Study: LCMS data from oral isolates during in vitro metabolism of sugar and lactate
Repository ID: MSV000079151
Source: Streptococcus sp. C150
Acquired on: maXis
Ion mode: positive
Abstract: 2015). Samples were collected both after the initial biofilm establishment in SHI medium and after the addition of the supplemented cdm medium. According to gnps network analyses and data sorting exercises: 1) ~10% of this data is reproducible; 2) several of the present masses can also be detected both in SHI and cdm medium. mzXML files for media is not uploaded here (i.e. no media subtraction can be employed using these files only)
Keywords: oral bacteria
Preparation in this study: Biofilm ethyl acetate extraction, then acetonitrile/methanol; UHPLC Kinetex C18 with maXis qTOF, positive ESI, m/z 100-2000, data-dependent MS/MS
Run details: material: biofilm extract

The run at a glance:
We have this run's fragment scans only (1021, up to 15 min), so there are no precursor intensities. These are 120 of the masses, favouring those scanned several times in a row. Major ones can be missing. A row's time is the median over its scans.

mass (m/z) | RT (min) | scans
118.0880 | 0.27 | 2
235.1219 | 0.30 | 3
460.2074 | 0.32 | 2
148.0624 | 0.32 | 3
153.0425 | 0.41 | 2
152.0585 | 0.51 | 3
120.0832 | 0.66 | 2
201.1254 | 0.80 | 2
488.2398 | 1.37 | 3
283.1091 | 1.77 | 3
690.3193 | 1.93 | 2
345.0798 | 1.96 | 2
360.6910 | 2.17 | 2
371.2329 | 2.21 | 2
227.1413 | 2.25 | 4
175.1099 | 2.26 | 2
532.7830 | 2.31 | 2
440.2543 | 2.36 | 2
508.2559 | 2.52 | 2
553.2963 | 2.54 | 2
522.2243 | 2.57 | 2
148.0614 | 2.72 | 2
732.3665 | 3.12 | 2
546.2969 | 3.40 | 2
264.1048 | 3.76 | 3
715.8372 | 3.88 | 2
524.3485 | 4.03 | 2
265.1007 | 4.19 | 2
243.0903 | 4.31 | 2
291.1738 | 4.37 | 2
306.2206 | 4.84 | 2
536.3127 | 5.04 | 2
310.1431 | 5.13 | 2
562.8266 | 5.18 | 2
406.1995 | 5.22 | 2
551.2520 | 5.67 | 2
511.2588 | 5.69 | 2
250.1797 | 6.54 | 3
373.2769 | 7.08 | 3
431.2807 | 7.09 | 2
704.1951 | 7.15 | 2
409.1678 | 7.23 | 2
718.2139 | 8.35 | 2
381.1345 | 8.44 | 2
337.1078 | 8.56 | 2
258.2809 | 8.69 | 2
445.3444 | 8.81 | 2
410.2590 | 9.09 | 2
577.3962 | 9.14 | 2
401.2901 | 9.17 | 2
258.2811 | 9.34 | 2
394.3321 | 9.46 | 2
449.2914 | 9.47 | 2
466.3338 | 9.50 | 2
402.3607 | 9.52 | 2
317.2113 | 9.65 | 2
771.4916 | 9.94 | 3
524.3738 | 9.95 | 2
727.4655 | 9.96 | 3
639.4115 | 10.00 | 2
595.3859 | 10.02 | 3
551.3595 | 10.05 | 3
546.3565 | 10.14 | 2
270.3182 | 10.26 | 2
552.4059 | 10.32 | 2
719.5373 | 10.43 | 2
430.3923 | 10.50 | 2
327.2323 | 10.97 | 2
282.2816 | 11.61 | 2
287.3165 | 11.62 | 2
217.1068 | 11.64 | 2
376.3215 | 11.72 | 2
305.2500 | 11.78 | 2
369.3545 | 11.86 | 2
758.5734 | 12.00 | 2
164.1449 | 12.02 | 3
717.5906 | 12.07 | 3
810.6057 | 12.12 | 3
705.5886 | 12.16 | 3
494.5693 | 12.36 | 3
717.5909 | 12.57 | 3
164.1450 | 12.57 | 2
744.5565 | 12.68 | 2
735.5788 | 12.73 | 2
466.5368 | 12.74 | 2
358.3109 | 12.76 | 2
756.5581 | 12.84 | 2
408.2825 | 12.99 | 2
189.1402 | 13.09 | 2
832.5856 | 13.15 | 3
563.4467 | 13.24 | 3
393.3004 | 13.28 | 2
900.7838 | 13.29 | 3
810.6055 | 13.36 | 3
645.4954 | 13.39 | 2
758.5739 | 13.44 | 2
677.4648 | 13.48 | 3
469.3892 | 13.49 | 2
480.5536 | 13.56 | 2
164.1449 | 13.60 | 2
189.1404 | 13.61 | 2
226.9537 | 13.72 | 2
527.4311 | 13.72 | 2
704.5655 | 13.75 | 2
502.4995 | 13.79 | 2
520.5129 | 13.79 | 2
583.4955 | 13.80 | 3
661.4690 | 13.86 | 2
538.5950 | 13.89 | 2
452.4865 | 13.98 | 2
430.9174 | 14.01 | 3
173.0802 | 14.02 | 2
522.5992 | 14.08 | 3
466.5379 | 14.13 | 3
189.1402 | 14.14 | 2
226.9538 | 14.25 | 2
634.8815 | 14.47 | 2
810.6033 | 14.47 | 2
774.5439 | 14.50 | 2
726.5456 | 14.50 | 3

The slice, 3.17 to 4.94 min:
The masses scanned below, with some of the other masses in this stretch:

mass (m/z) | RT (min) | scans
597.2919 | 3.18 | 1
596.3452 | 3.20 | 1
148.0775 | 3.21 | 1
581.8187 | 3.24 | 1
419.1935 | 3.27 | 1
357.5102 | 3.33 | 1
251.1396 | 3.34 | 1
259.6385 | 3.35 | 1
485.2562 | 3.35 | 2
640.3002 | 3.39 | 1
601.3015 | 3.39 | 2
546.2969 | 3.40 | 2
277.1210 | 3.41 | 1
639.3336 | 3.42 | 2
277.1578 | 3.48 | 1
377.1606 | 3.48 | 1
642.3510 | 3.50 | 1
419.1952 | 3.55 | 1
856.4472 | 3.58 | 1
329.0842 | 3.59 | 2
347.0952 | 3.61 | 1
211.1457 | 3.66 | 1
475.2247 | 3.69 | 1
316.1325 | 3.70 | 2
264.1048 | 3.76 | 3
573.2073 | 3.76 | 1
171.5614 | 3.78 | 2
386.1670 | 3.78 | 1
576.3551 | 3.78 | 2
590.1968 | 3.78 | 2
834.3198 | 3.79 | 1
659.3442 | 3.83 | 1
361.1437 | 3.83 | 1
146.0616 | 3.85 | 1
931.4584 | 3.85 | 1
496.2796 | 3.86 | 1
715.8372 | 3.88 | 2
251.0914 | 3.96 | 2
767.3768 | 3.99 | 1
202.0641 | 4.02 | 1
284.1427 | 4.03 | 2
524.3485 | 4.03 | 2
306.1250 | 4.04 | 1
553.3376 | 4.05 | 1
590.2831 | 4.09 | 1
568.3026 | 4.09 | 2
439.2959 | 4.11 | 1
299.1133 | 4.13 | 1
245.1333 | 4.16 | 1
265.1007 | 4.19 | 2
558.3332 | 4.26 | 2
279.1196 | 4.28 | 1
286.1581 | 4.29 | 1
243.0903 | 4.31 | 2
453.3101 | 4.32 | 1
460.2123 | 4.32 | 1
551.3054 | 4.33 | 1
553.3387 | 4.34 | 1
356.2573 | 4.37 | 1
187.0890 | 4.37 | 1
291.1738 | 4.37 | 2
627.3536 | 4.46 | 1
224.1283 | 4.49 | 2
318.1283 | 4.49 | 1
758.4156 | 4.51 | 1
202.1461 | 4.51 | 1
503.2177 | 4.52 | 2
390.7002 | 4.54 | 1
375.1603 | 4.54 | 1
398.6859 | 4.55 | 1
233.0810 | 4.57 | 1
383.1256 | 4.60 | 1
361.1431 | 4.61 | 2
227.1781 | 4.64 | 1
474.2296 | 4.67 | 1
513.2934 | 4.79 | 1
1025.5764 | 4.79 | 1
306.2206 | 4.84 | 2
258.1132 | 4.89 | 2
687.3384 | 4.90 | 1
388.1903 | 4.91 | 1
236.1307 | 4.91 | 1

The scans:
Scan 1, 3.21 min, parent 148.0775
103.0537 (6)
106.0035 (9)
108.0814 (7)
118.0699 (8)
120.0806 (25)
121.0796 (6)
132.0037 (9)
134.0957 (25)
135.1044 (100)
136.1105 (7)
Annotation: Neutral losses: CO to 120.0806. Fragments with one fitting formula: 108.0814 C7H10N+.

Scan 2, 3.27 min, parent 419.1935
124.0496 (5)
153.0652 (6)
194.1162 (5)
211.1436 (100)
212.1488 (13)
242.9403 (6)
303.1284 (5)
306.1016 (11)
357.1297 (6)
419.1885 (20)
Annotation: Ion C18H28N4NaO6+, likely [M+Na]+ of C18H28N4O6; structure open. This ion alone may not settle the call.

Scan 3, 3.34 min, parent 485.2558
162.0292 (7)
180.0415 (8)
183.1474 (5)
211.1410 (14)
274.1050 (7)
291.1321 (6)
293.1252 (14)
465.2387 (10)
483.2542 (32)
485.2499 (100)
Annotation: No confident match or formula.

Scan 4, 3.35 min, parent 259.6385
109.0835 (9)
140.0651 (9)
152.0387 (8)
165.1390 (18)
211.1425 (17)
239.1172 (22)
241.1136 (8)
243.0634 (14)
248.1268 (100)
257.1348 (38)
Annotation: No annotation.

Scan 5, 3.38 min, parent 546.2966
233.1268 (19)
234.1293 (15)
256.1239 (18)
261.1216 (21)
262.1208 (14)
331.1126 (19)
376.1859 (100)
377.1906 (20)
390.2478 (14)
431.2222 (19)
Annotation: Ion C27H40N5O7+, likely [M+H]+ of C27H39N5O7; structure open. Class: Polypeptides. A better scan would help confirm this.
Annotated peaks: 256.1239 = C6H18N5O6+ | 234.1293 = C17H16N+ | 233.1268 = C13H17N2O2+

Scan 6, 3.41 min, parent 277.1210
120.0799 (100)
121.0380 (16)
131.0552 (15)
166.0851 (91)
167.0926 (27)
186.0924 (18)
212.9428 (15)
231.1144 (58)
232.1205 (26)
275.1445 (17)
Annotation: Ion C14H17N2O4+, likely [M+H]+ of C14H16N2O4; structure open. Class: Carboxylic acids and derivatives.
Annotated peaks: 231.1144 = C13H15N2O2+ | 186.0924 = C12H12NO+ | 166.0851 = C9H12NO2+ | 121.0380 = C6H5N2O+ | 120.0799 = C8H10N+

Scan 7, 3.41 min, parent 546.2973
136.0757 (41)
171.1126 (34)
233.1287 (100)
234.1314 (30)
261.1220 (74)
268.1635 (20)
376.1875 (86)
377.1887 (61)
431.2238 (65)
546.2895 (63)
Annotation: Ion C27H40N5O7+, likely [M+H]+ of C27H39N5O7; structure open. A better scan would help confirm this.
Annotated peaks: 546.2895 = C27H40N5O7+ precursor | 431.2238 = C22H31N4O5+ | 261.1220 = C14H17N2O3+ | 233.1287 = C13H17N2O2+ | 171.1126 = C8H15N2O2+ | 136.0757 = C8H10NO+

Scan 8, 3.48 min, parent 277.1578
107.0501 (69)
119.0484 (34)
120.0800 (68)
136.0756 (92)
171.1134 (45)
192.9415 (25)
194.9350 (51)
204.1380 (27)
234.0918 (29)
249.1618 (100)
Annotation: Composition C15H21N2O3+; not identified further. A better scan would help confirm this.

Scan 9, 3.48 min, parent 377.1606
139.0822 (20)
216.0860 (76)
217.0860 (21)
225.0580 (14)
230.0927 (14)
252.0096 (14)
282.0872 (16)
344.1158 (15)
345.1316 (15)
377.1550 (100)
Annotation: [M+H]+ of C16H20N6O5; best candidate, uncertain: COC(=O)NC(CCc1c(C)nc2n(C)c3nc[nH]c3c(=O)n12)C(=O)OC. A better scan would help confirm this.
Annotated peaks: 377.1550 = C16H21N6O5+ precursor | 345.1316 = C15H17N6O4+ | 282.0872 = C15H12N3O3+ | 230.0927 = C12H12N3O2+
Candidates for C16H20N6O5 [M+H]+, with the chance of each: COC(=O)NC(CCc1c(C)nc2n(C)c3nc[nH]c3c(=O)n12)C(=O)OC: 0.62 | other: 0.38

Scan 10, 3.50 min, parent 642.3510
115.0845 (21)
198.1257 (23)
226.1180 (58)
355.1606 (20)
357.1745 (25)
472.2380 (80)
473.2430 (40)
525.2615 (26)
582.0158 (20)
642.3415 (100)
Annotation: Tentative formulas, best first: C33H48N5O8+ 0.10. Fragments with one fitting formula: 115.0845 C5H11N2O+.

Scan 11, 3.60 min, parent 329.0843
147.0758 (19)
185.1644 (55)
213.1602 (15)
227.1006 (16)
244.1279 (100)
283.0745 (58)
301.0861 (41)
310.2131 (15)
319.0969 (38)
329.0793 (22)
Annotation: Neutral losses: CO to 301.0861, CH2O2 to 283.0745.

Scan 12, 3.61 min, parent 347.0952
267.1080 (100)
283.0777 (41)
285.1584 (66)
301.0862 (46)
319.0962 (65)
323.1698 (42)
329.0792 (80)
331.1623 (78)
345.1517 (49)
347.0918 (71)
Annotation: Ion formula probably C21H15O5+. A better scan would help confirm this. Much of the strong signal is not assigned to this ion.

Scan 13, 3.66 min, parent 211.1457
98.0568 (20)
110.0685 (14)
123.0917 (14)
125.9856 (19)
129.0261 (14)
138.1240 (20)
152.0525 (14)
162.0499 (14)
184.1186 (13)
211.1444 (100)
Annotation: Ion formula probably C11H19N2O2+. A better scan would help confirm this. Much of the strong signal is not assigned to this ion.

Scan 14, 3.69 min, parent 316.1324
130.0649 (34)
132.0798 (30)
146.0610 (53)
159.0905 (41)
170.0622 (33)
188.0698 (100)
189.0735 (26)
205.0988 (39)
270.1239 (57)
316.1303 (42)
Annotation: Ion C16H18N3O4+, likely [M+H]+ of C16H17N3O4; structure open. Class: Carboxylic acids and derivatives.
Annotated peaks: 316.1303 = C16H18N3O4+ precursor | 270.1239 = C15H16N3O2+ | 205.0988 = C11H13N2O2+ | 188.0698 = C11H10NO2+ | 159.0905 = C10H11N2+ | 146.0610 = C9H8NO+ | 132.0798 = C9H10N+ | 130.0649 = C9H8N+
Candidates, with the chance of each: PyroGlu-Trp, O=C1CCC(C(=O)NC(Cc2c[nH]c3ccccc23)C(=O)O)N1 as [M+H]+: 0.18 | Golotimod, NC(CCC(=O)NC(Cc1c[nH]c2ccccc12)C(=O)O)C(=O)O as [M+H-H2O]+: 0.05 | other: 0.77

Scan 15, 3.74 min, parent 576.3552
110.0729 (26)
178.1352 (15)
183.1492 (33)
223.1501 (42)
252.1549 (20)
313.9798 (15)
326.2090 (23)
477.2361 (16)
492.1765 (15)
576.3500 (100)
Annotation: Ion C28H46N7O6+, likely [M+H]+ of C28H45N7O6; structure open. Class: Polypeptides. A better scan would help confirm this.
Annotated peaks: 576.3500 = C28H46N7O6+ precursor | 183.1492 = C10H19N2O+

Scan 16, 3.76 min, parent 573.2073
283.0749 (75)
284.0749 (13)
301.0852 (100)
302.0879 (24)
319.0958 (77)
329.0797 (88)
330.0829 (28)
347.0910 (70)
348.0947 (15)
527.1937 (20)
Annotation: Neutral losses: CH2O2 to 527.1937.

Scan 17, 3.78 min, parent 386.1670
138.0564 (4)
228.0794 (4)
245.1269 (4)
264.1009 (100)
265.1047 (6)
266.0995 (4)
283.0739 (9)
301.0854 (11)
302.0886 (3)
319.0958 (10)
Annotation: No confident match or formula.

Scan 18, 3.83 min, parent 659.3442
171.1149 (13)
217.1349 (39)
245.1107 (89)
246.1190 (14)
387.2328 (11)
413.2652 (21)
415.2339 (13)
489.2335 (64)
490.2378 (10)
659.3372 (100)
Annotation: [M+H]+ of C32H46N6O9; a weak lead is CC(NC(=O)C(N)C(C)C)C(=O)N1CCCC1C(=O)NC(Cc1ccccc1)C(=O)N1CCCC1C(=O)NC(CCC(=O)O)C(=O)O or something close to it. Class: Carboxylic acids and derivatives. A better scan would help confirm this.
Annotated peaks: 659.3372 = C32H47N6O9+ precursor | 246.1190 = C8H16N5O4+ | 217.1349 = C13H17N2O+ | 171.1149 = C13H15+

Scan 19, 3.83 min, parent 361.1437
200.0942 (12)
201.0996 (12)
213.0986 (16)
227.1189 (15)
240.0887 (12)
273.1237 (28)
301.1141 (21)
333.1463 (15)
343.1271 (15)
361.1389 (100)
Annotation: Ion formula probably C18H21N2O6+. A better scan would help confirm this.
Annotated peaks: 361.1389 = C18H21N2O6+ precursor | 343.1271 = C18H19N2O5+ | 333.1463 = C17H21N2O5+ | 301.1141 = C16H17N2O4+ | 273.1237 = C15H17N2O3+ | 227.1189 = C14H15N2O+

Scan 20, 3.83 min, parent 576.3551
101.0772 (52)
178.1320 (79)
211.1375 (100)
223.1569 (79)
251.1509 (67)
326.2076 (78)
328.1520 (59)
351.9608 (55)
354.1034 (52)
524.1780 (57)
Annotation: Ion C28H46N7O6+, likely [M+H]+ of C28H45N7O6; structure open. Class: Polypeptides. A better scan would help confirm this.
Annotated peaks: 178.1320 = C10H16N3+

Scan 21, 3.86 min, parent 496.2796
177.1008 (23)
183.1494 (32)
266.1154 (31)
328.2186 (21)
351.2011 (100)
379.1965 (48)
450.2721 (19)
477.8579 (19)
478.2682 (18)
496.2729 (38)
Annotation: Tentative formulas, best first: C28H38N3O5+ 0.12. Neutral losses: H2O to 478.2682, CH2O2 to 450.2721.

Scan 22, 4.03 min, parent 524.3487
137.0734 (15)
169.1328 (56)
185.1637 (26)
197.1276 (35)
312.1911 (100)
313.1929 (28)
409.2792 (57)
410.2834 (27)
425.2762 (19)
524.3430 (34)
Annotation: Ion C26H46N5O6+, likely [M+H]+ of C26H45N5O6; structure open. A better scan would help confirm this.
Annotated peaks: 524.3430 = C26H46N5O6+ precursor | 425.2762 = C21H37N4O5+ | 409.2792 = C21H37N4O4+ | 312.1911 = C15H26N3O4+ | 197.1276 = C10H17N2O2+ | 185.1637 = C10H21N2O+ | 169.1328 = C9H17N2O+
Candidates for C26H45N5O6 [M+H]+, with the chance of each: CC(C)CC(NC(=O)C(N)C(C)C)C(=O)N1CCCC1C(=O)NC(C(=O)N1CCCC1C(=O)O)C(C)C: 0.11 | CCC(C)C(NC(=O)C(N)C(C)C)C(=O)N1CCCC1C(=O)NC(C(=O)N1CCCC1C(=O)O)C(C)C (in silico): 0.03 | other: 0.86

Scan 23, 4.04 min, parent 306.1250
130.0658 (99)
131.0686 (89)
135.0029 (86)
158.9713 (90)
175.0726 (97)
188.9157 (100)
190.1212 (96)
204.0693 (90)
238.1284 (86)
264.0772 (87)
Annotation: Composition C16H17N3NaO2+; not identified further. This ion alone may not settle the call.

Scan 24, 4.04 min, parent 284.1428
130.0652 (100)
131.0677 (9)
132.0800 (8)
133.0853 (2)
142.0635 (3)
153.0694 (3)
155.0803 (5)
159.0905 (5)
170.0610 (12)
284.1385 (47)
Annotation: [M+H]+ of C16H17N3O2: cyclo(L-Trp-L-Pro), O=C1NC(Cc2c[nH]c3ccccc23)C(=O)N2CCCC12, or an isomer much like it. Class: Carboxylic acids and derivatives.
Annotated peaks: 284.1385 = C16H18N3O2+ precursor | 170.0610 = C11H8NO+ | 159.0905 = C10H11N2+ | 155.0803 = C7H11N2O2+ | 132.0800 = C9H10N+ | 130.0652 = C9H8N+

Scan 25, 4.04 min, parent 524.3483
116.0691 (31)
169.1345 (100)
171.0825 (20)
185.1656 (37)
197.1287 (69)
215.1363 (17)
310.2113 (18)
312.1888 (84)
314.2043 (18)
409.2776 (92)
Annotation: Ion formula probably C26H46N5O6+.
Annotated peaks: 409.2776 = C21H37N4O4+ | 197.1287 = C10H17N2O2+ | 185.1656 = C10H21N2O+ | 169.1345 = C9H17N2O+
Candidates for C26H45N5O6 [M+H]+, with the chance of each: CC(C)CC(NC(=O)C(N)C(C)C)C(=O)N1CCCC1C(=O)NC(C(=O)N1CCCC1C(=O)O)C(C)C: 0.12 | CCC(C)C(N)C(=O)NC(C(=O)N1CCCC1C(=O)NC(C(=O)N1CCCC1C(=O)O)C(C)C)C(C)C (in silico): 0.05 | other: 0.83

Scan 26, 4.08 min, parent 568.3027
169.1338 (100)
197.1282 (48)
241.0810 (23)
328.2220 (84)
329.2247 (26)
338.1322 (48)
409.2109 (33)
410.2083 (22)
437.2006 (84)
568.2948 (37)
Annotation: Ion formula probably C26H42N5O9+. A better scan would help confirm this.
Annotated peaks: 568.2948 = C26H42N5O9+ precursor | 437.2006 = C20H29N4O7+ | 241.0810 = C10H13N2O5+ | 197.1282 = C10H17N2O2+ | 169.1338 = C9H17N2O+

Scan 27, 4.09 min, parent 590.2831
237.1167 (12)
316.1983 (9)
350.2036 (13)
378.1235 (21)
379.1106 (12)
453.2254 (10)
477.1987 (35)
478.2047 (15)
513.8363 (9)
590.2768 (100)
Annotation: Ion formula probably C26H41N5NaO9+. This ion alone may not settle the call.
Annotated peaks: 590.2768 = C26H41N5NaO9+ precursor | 237.1167 = C7H17N4O5+

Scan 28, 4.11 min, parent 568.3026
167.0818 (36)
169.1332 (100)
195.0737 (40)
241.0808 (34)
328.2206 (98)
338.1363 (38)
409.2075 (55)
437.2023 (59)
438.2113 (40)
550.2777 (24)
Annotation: Ion formula probably C26H42N5O9+. A better scan would help confirm this.
Annotated peaks: 338.1363 = C15H20N3O6+ | 241.0808 = C10H13N2O5+ | 169.1332 = C9H17N2O+ | 167.0818 = C8H11N2O2+

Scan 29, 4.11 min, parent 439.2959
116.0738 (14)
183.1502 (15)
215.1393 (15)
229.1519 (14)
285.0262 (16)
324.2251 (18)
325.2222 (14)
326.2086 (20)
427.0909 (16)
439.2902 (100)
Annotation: Ion C22H39N4O5+, likely [M+H]+ of C22H38N4O5; structure open. Class: Polypeptides. A better scan would help confirm this.
Annotated peaks: 439.2902 = C22H39N4O5+ precursor | 325.2222 = C16H29N4O3+ | 324.2251 = C17H30N3O3+ | 229.1519 = C11H21N2O3+ | 215.1393 = C10H19N2O3+ | 183.1502 = C10H19N2O+
Candidates for C22H38N4O5 [M+H]+, with the chance of each: CCC(C)C(N)C(=O)N1CCCC1C(=O)NC(CC(C)C)C(=O)N1CCCC1C(=O)O (in silico): 0.06 | CC(C)CC(N)C(=O)N1CCCC1C(=O)NC(CC(C)C)C(=O)N1CCCC1C(=O)O (in silico): 0.05 | CCC(C)C(NC(=O)C1CCCN1C(=O)C(N)CC(C)C)C(=O)N1CCCC1C(=O)O (in silico): 0.03 | other: 0.86

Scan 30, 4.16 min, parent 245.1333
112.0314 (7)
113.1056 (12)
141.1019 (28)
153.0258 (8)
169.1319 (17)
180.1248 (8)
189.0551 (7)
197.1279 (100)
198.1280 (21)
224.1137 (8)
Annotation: Tentative formulas, best first: C11H21N2O2S+ 0.09. Neutral losses: CH4S to 197.1279. Fragments with one fitting formula: 113.1056 C6H13N2+.

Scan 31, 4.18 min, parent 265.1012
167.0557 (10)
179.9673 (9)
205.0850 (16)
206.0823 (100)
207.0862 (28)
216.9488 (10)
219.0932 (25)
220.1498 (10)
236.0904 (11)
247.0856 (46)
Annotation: [M+H]+ of C16H12N2O2; best candidate, uncertain: Perlolyrine, OCc1ccc(-c2nccc3c2[nH]c2ccccc23)o1. A better scan would help confirm this.
Annotated peaks: 247.0856 = C16H11N2O+ | 219.0932 = C15H11N2+
Candidates for C16H12N2O2 [M+H]+, with the chance of each: Perlolyrine, OCc1ccc(-c2nccc3c2[nH]c2ccccc23)o1: 0.66 | other: 0.34

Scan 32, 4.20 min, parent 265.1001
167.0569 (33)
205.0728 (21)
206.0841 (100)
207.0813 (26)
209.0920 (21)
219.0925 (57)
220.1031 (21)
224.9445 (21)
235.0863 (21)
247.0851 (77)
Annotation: Ion formula probably C16H13N2O2+.

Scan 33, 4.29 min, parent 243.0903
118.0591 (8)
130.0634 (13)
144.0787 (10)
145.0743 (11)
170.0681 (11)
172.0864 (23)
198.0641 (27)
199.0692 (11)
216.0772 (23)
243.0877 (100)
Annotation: [M+H]+ of C12H10N4O2; best candidate, uncertain: lumichrome, Cc1cc2nc3[nH]c(=O)[nH]c(=O)c3nc2cc1C.

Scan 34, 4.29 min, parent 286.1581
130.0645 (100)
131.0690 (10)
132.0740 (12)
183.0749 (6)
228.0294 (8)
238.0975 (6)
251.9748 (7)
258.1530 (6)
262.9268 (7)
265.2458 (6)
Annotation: Ion C16H20N3O2+, likely [M+H]+ of C16H19N3O2; structure open. A better scan would help confirm this.
Annotated peaks: 238.0975 = C14H12N3O+ | 130.0645 = C9H8N+

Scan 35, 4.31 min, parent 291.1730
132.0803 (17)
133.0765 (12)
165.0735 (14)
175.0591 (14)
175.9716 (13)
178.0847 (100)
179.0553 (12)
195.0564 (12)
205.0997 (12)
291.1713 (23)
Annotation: Tentative formulas, best first: C16H23N2O3+ 0.11.

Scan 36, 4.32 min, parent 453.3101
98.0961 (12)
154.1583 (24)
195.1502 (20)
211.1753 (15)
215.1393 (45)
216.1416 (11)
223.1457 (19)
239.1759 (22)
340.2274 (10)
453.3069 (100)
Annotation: Fragments with one fitting formula: 154.1583 C10H20N+, 98.0961 C6H12N+.

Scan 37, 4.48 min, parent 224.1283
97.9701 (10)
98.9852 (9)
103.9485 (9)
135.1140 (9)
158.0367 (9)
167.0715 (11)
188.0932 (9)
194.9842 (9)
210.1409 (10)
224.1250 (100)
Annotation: Ion formula probably C10H19NNaO3+. This ion alone may not settle the call.

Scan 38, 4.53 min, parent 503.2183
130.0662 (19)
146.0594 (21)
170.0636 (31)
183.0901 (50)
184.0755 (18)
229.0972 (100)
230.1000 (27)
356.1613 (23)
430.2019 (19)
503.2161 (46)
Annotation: Unknown.

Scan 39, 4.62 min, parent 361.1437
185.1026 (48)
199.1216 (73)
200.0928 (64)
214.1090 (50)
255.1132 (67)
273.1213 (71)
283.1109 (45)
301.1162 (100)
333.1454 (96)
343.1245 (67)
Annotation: Ion formula probably C18H21N2O6+. A better scan would help confirm this.
Annotated peaks: 343.1245 = C18H19N2O5+ | 333.1454 = C17H21N2O5+ | 301.1162 = C16H17N2O4+ | 273.1213 = C15H17N2O3+ | 255.1132 = C15H15N2O2+ | 200.0928 = C9H14NO4+ | 199.1216 = C13H15N2+

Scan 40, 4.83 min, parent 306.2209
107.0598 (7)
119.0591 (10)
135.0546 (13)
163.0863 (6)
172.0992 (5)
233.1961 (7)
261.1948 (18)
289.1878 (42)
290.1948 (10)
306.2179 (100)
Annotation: Tentative formulas, best first: C17H28N3O2+ 0.10.

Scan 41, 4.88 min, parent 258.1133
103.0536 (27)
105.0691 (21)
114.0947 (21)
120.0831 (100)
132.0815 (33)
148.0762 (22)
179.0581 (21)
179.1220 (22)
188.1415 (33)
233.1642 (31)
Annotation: Ion formula probably C15H16NO3+. A better scan would help confirm this.

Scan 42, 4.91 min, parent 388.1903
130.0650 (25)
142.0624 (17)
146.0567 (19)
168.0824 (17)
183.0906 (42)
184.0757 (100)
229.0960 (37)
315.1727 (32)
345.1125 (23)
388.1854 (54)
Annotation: Tentative formulas, best first: C18H31NO6P+ 0.10.

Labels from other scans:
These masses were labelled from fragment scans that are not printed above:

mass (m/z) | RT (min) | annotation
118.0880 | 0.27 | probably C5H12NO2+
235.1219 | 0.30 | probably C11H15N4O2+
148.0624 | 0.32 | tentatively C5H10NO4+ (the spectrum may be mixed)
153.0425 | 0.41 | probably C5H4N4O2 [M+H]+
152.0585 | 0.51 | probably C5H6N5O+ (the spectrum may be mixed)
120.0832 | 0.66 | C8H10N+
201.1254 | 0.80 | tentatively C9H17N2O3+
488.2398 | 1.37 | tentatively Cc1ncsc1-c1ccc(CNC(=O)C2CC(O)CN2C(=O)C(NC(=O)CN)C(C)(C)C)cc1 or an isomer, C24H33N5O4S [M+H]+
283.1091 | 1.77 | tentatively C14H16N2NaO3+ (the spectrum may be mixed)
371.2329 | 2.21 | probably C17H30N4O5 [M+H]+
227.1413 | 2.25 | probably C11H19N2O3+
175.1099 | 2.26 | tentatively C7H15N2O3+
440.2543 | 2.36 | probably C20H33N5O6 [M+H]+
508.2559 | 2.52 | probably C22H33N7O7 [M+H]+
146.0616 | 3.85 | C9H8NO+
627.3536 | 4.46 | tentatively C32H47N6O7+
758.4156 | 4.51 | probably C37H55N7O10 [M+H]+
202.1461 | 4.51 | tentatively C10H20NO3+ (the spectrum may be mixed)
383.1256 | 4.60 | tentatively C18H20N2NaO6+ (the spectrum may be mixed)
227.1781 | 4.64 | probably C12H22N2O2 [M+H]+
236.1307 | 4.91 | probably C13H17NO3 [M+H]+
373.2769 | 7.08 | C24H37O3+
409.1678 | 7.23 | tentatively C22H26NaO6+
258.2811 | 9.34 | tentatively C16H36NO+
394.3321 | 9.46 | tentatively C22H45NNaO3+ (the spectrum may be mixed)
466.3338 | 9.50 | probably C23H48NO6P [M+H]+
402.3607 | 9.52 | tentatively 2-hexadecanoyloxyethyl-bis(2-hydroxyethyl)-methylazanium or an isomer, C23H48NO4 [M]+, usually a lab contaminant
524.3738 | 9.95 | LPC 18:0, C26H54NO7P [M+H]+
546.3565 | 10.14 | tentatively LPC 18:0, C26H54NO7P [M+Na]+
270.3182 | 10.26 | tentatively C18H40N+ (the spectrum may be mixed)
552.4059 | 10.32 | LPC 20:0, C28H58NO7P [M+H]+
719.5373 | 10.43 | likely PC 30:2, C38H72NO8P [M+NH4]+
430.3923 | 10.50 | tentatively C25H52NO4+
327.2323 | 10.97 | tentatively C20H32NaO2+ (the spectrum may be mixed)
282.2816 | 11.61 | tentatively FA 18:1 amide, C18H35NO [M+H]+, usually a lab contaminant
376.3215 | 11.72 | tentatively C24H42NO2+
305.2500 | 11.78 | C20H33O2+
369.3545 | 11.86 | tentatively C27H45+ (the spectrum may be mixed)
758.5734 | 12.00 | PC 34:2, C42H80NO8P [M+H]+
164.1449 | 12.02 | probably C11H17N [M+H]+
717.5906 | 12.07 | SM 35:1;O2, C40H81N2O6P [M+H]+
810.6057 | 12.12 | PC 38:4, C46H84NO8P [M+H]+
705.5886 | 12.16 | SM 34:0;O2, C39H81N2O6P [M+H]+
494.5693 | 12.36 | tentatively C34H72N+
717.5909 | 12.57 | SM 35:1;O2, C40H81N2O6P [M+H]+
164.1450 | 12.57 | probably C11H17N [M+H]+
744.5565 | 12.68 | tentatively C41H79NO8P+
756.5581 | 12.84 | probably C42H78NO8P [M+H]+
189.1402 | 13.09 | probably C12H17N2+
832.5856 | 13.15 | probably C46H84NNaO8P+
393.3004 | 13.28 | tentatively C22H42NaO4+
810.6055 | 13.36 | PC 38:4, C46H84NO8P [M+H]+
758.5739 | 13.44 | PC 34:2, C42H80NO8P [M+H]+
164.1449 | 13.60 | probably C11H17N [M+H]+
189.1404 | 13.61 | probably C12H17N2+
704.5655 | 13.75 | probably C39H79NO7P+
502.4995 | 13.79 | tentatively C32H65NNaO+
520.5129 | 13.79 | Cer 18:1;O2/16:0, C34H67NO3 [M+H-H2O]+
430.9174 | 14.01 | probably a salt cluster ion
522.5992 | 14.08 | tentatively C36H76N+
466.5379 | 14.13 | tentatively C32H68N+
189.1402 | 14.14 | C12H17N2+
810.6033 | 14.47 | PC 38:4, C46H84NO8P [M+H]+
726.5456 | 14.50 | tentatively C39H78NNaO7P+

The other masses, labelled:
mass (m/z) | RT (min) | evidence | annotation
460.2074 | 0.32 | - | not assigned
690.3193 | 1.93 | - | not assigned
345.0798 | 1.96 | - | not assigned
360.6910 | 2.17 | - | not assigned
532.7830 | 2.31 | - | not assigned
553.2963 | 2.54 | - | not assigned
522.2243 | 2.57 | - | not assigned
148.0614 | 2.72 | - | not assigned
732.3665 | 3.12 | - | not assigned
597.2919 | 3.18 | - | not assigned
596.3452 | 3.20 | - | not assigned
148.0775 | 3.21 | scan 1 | not assigned
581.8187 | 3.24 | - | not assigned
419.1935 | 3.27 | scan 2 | probably C18H28N4O6 [M+Na]+
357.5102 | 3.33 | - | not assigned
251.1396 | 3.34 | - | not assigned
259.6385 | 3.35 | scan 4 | not assigned
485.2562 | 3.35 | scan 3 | not assigned
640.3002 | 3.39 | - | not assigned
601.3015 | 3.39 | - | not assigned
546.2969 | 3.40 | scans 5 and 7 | probably C27H39N5O7 [M+H]+
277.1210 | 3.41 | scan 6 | probably C14H16N2O4 [M+H]+
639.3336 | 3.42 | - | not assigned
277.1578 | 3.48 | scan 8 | probably C15H21N2O3+
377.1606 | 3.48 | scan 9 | tentatively COC(=O)NC(CCc1c(C)nc2n(C)c3nc[nH]c3c(=O)n12)C(=O)OC, C16H20N6O5 [M+H]+
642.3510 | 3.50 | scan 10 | not assigned
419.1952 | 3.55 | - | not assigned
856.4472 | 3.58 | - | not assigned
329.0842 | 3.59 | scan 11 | not assigned
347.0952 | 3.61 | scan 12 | tentatively C21H15O5+ (the spectrum may be mixed)
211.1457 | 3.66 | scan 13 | tentatively C11H19N2O2+ (the spectrum may be mixed)
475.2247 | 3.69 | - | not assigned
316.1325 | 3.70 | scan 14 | probably C16H17N3O4 [M+H]+
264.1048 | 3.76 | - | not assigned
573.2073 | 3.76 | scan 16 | not assigned
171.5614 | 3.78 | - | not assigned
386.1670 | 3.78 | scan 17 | not assigned
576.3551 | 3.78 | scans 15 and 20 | probably C28H45N7O6 [M+H]+
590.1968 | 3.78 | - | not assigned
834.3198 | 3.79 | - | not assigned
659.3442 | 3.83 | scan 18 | tentatively CC(NC(=O)C(N)C(C)C)C(=O)N1CCCC1C(=O)NC(Cc1ccccc1)C(=O)N1CCCC1C(=O)NC(CCC(=O)O)C(=O)O or an isomer, C32H46N6O9 [M+H]+
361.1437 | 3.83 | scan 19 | tentatively C18H21N2O6+
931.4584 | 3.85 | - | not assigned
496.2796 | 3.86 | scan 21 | not assigned
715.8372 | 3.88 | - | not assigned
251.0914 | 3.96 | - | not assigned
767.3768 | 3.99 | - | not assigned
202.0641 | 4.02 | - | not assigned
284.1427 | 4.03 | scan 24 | cyclo(L-Trp-L-Pro) or an isomer, C16H17N3O2 [M+H]+
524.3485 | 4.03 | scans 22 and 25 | probably C26H45N5O6 [M+H]+
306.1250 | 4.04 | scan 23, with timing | probably [M+Na]+ of the molecule that gives 284.1427 (cyclo(L-Trp-L-Pro) or an isomer)
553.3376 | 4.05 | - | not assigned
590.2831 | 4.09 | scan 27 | tentatively C26H41N5NaO9+
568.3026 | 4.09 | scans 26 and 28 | tentatively C26H42N5O9+
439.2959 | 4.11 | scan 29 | probably C22H38N4O5 [M+H]+
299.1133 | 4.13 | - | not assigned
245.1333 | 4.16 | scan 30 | not assigned
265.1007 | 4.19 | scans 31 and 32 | tentatively Perlolyrine, C16H12N2O2 [M+H]+
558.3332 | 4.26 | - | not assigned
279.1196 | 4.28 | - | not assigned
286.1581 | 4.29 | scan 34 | probably C16H19N3O2 [M+H]+
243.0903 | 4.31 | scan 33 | tentatively lumichrome, C12H10N4O2 [M+H]+
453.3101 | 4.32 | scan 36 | not assigned
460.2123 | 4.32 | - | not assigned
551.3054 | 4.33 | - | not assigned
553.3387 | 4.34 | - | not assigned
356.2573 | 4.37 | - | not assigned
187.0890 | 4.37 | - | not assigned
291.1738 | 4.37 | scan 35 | not assigned
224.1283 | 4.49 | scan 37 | tentatively C10H19NNaO3+
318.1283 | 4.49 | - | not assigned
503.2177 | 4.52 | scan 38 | not assigned
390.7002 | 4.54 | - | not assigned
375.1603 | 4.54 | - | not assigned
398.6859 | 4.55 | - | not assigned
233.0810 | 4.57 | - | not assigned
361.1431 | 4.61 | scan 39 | tentatively C18H21N2O6+
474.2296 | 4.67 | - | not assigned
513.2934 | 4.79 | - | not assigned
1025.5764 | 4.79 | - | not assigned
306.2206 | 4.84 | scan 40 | not assigned
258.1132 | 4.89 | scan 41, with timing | tentatively C15H16NO3+, though it may just be [M+Na]+ of the molecule that gives 236.1307 (C13H17NO3)
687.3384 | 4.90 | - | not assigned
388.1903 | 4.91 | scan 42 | not assigned
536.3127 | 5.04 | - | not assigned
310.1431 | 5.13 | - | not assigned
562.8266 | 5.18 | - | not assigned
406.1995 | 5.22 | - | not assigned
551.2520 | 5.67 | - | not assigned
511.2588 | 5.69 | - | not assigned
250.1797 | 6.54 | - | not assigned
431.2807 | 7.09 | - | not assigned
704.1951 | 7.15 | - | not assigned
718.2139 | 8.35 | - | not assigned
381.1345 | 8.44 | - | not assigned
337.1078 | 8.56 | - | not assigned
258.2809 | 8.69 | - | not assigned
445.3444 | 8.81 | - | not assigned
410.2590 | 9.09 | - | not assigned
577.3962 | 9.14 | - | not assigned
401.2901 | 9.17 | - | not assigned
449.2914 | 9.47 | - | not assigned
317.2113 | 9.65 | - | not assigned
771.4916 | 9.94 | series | likely a PEG-type polymer or detergent, in a series 44.026 Da apart in neutral mass
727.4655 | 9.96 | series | likely a PEG-type polymer or detergent, in a series 44.026 Da apart in neutral mass
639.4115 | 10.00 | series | likely a PEG-type polymer or detergent, in a series 44.026 Da apart in neutral mass
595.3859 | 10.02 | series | likely a PEG-type polymer or detergent, in a series 44.026 Da apart in neutral mass
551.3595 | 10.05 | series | likely a PEG-type polymer or detergent, in a series 44.026 Da apart in neutral mass
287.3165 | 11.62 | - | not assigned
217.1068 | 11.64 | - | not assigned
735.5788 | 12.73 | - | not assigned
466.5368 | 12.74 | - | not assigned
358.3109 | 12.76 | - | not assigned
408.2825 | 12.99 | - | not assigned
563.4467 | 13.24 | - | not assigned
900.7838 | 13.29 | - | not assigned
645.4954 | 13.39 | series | likely a PEG-type polymer or detergent, in a series 44.026 Da apart in neutral mass
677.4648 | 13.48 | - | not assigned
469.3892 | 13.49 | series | likely a PEG-type polymer or detergent, in a series 44.026 Da apart in neutral mass
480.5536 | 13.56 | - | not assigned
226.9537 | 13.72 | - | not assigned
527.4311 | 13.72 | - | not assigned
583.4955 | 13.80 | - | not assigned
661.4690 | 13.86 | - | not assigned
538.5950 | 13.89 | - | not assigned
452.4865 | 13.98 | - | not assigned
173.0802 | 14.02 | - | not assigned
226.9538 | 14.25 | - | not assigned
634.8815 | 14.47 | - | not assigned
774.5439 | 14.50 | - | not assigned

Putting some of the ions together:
- At 4.03 min, 2 masses probably come from one molecule, cyclo(L-Trp-L-Pro) or an isomer (C16H17N3O2): 284.1427 [M+H]+ and 306.1250 [M+Na]+.